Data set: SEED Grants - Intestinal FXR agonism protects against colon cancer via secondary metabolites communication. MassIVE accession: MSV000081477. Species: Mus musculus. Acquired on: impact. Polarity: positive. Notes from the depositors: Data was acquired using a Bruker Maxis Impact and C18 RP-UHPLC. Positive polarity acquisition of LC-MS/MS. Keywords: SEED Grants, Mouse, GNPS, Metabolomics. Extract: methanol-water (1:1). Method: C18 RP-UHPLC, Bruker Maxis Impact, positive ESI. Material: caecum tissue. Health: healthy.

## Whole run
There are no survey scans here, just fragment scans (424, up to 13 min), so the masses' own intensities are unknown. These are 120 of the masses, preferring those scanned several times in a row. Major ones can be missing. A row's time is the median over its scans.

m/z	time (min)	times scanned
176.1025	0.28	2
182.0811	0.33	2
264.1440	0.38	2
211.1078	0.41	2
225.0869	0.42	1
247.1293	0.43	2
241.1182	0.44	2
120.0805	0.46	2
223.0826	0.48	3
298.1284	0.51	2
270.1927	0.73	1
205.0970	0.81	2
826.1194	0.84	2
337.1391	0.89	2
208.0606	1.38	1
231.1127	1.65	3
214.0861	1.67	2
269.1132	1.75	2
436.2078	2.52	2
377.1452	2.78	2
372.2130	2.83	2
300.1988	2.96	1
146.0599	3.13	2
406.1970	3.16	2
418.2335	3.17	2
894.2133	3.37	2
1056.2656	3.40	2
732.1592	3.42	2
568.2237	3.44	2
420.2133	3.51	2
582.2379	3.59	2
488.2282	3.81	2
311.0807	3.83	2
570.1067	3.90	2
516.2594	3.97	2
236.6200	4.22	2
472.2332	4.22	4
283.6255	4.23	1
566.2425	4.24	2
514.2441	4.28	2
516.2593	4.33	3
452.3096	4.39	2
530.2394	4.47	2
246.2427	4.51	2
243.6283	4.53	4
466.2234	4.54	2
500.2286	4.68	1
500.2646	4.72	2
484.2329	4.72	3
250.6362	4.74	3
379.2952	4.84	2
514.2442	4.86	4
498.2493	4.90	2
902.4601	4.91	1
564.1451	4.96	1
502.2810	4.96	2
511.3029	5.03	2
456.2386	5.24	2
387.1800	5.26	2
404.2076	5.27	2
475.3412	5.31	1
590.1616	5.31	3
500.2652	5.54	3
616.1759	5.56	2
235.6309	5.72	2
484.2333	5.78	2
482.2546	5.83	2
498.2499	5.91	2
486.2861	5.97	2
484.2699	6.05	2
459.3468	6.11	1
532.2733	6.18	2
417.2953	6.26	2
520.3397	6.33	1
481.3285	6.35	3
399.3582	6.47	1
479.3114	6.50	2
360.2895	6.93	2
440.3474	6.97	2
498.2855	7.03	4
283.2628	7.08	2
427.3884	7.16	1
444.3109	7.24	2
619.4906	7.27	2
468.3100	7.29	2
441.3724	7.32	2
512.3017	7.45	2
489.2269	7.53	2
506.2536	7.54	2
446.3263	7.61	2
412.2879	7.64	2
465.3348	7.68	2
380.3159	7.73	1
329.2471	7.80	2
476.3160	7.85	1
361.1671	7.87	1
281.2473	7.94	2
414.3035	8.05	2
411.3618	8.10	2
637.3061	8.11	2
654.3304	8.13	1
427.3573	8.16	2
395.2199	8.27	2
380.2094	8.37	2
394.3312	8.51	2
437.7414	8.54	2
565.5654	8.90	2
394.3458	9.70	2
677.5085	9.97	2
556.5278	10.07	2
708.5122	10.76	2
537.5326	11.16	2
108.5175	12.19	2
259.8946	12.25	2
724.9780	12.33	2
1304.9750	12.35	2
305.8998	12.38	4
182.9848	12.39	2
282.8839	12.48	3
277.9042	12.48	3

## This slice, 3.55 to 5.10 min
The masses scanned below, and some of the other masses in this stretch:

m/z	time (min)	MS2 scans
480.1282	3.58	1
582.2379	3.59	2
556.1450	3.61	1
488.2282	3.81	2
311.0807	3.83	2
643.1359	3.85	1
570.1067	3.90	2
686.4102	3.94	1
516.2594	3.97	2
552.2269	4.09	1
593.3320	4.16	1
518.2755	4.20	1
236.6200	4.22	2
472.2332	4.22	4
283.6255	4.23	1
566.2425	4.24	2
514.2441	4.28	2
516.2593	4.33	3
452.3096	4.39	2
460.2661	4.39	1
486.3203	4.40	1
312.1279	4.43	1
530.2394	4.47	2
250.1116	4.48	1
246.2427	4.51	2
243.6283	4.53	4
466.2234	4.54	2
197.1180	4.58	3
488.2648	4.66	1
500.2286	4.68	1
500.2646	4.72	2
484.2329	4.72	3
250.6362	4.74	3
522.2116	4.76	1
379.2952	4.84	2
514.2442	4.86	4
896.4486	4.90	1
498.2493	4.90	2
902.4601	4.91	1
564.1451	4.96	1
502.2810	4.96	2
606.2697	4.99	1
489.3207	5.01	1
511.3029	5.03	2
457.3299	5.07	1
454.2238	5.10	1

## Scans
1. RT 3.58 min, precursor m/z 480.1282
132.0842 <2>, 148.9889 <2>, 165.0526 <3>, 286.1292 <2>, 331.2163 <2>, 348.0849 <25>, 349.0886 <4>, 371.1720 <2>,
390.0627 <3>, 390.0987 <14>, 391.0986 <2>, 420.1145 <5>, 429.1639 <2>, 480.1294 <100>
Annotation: Best ion formula, uncertain: C25H22NO9+. A better scan would help confirm this.

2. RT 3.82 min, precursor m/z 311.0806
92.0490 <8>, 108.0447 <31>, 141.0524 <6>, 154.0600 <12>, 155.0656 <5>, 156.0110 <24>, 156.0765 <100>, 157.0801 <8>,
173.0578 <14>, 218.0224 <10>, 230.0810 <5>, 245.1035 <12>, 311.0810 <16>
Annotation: [M+H]+ of C12H14N4O4S, probably Sulfadimethoxine, COc1cc(NS(=O)(=O)c2ccc(N)cc2)nc(OC)n1. Likely class: Benzene and substituted derivatives.
Peak assignments:
311.0810 C12H15N4O4S+ (precursor)
245.1035 C12H13N4O2+ (H2O2S lost)
218.0224 C6H8N3O4S+ (piece *S(=O)(=O)Nc1cc(OC)nc(OC)n1)
173.0578 C9H7N3O+•
156.0765 C6H10N3O2+ (piece *Nc1cc(OC)nc(OC)n1)
156.0110 C6H6NO2S+ (piece *S(=O)(=O)c1ccc(N)cc1)
154.0600 C6H8N3O2+ (piece *Nc1cc(OC)nc(OC)n1)
108.0447 C6H6NO+
92.0490 C6H6N+ (piece *c1ccc(N)cc1)
Chance of each structure for C12H14N4O4S [M+H]+:
Sulfadimethoxine, COc1cc(NS(=O)(=O)c2ccc(N)cc2)nc(OC)n1 0.78
sulphamoprine, COc1cc(OC)nc(NS(=O)(=O)c2ccc(N)cc2)n1 0.09
Sulfadoxine, COc1ncnc(NS(=O)(=O)c2ccc(N)cc2)c1OC 0.05
none of these 0.08

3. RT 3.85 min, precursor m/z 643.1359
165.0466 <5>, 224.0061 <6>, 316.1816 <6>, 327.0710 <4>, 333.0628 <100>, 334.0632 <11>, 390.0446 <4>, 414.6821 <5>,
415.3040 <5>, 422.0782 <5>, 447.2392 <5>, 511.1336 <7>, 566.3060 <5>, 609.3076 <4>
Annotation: Elutes with scan 2, and the two masses fit one molecule, C12H14N4O4S, as [M+H]+ there and [2M+Na]+ here. So this ion is probably C24H28N8NaO8S2+.

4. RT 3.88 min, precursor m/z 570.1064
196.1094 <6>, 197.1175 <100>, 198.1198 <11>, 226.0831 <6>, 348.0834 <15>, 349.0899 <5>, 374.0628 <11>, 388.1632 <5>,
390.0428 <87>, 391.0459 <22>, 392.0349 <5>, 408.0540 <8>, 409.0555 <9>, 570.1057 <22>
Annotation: Best ion formula, uncertain: C27H24NO11S+. A better scan would help confirm this.

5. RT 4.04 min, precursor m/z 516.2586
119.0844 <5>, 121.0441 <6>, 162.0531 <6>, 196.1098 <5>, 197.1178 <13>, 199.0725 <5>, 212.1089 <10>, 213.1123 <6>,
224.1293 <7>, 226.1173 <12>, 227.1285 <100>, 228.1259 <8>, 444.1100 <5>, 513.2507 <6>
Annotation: Best ion formula, uncertain: C28H38NO8+. A better scan would help confirm this.

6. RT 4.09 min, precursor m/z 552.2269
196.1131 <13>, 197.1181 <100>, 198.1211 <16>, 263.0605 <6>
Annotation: Best ion formula, uncertain: C23H38NO14+. A better scan would help confirm this.

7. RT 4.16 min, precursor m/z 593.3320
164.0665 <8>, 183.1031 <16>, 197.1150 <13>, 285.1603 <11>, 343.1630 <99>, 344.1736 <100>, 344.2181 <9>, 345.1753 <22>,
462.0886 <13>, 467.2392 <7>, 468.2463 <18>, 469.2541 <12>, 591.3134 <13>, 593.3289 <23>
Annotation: The ion is C33H45N4O6+. A better scan would help confirm this.

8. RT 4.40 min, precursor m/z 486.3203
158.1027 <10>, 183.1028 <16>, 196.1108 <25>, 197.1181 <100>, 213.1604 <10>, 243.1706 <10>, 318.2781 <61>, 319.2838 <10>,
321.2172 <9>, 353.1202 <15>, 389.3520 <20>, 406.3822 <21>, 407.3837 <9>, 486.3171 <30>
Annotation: The ion is C29H44NO5+. A better scan would help confirm this.

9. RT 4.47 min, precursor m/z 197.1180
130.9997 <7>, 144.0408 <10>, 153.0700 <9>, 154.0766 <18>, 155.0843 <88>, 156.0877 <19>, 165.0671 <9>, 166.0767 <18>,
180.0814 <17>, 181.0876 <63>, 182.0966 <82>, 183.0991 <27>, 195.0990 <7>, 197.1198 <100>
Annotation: Mass differences fit CH5N to 166.0767. No confident formula. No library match.

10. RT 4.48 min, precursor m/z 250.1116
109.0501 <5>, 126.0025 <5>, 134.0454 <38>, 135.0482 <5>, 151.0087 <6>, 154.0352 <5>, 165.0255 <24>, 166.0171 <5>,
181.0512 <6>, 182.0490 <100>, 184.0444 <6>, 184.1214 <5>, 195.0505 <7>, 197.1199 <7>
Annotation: C11H16N5S+; most likely C11H15N5S as [M+H]+. No structure assigned. A better scan would help confirm this.
Peak assignments:
182.0490 C6H8N5S+ (C5H8 lost)
166.0171 C5H4N5S+ (C6H12 lost)
134.0454 C5H4N5+
109.0501 C4H5N4+
Chance of each structure for C11H15N5S [M+H]+:
N-(3-methylbut-2-enyl)-2-methylsulfanyl-7H-purin-6-amine, CSc1nc(NCC=C(C)C)c2[nH]cnc2n1 0.13
none of these 0.87

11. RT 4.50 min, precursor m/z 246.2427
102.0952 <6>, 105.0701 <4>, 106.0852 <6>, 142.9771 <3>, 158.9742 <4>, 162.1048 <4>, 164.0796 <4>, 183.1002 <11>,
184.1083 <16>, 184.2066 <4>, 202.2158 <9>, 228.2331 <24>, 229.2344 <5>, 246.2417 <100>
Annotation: The ion is C14H32NO2+.

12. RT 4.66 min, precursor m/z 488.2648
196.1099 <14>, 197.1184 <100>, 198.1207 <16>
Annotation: Best ion formula, uncertain: C27H38NO7+. A better scan would help confirm this.

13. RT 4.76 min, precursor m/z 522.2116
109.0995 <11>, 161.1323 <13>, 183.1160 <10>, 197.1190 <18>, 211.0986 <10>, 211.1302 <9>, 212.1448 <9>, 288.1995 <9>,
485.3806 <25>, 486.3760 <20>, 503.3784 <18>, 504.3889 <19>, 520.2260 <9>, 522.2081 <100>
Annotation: Fragments with one fitting formula: 161.1323 C12H17+. No confident formula. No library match.

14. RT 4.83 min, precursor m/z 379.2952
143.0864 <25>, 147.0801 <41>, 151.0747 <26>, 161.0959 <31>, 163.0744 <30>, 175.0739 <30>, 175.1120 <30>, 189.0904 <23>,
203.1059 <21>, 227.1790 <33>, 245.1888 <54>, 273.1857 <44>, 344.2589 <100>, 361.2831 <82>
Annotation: Best ion formula, uncertain: C22H39N2O3+.
Peak assignments:
344.2589 C22H34NO2+ (H2O + NH3 lost)
245.1888 C17H25O+
203.1059 C13H15O2+
189.0904 C12H13O2+
175.1120 C12H15O+
163.0744 C10H11O2+
161.0959 C11H13O+
151.0747 C9H11O2+
147.0801 C10H11O+

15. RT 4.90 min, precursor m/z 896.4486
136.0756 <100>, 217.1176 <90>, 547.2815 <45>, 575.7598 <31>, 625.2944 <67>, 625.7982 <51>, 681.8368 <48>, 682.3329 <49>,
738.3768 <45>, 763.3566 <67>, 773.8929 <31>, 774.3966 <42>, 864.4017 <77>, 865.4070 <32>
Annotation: Fragments with one fitting formula: 136.0756 C8H10NO+. Possible markers: 136.0756 (tyrosine immonium). No confident formula. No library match.

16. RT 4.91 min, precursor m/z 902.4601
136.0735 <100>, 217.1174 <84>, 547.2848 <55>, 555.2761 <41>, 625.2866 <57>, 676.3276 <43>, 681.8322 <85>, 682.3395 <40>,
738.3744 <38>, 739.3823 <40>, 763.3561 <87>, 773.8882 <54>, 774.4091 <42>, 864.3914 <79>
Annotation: No confident formula. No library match.

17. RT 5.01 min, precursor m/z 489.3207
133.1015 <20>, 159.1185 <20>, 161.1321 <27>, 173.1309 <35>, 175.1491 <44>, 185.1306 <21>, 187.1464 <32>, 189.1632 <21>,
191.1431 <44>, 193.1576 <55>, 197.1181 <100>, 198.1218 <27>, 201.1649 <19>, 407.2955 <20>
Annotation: The ion is C29H45O6+. A better scan would help confirm this.

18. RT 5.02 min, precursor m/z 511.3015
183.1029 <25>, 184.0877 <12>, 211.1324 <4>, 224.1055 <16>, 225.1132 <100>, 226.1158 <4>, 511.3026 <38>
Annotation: Best ion formula, uncertain: C29H44NaO6+. A better scan would help confirm this.

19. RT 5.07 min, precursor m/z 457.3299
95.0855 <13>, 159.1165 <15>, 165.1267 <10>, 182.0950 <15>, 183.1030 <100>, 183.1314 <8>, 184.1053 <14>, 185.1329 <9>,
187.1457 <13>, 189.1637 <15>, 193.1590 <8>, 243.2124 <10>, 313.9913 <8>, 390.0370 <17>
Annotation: Best ion formula, uncertain: C29H45O4+. A better scan would help confirm this.

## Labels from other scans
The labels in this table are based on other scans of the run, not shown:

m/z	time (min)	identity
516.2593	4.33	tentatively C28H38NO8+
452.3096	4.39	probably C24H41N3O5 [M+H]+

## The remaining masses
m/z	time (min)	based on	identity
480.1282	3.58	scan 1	tentatively C25H22NO9+
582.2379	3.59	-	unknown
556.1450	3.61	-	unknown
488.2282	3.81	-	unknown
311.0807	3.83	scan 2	likely Sulfadimethoxine, C12H14N4O4S [M+H]+, often an added standard
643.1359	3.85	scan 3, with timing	probably [2M+Na]+ of the molecule that gives 311.0807 (likely Sulfadimethoxine), often an added standard
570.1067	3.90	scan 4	tentatively C27H24NO11S+
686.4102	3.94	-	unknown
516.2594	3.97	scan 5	tentatively C28H38NO8+
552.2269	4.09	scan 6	tentatively C23H38NO14+
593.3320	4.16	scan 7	probably C33H45N4O6+
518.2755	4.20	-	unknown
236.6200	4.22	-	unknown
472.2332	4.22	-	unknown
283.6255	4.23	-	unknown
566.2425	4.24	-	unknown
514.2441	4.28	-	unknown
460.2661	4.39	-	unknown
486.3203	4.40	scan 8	probably C29H44NO5+
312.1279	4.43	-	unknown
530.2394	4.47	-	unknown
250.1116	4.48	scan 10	probably C11H15N5S [M+H]+
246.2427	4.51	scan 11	probably C14H32NO2+
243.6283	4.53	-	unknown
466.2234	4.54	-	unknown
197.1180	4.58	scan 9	unknown
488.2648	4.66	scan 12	tentatively C27H38NO7+
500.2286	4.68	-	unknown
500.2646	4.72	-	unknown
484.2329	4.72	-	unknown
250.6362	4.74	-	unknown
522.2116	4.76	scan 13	unknown
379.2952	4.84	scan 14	tentatively C22H39N2O3+
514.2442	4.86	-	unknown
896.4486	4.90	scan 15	unknown
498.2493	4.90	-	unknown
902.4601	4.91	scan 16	unknown
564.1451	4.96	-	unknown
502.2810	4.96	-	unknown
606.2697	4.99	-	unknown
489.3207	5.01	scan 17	probably C29H45O6+
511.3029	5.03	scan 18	tentatively C29H44NaO6+
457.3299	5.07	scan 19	tentatively C29H45O4+
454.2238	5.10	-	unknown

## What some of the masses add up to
- At 3.83 min, 2 masses probably come from one molecule, likely Sulfadimethoxine (C12H14N4O4S), often an added standard: 311.0807 [M+H]+ and 643.1359 [2M+Na]+.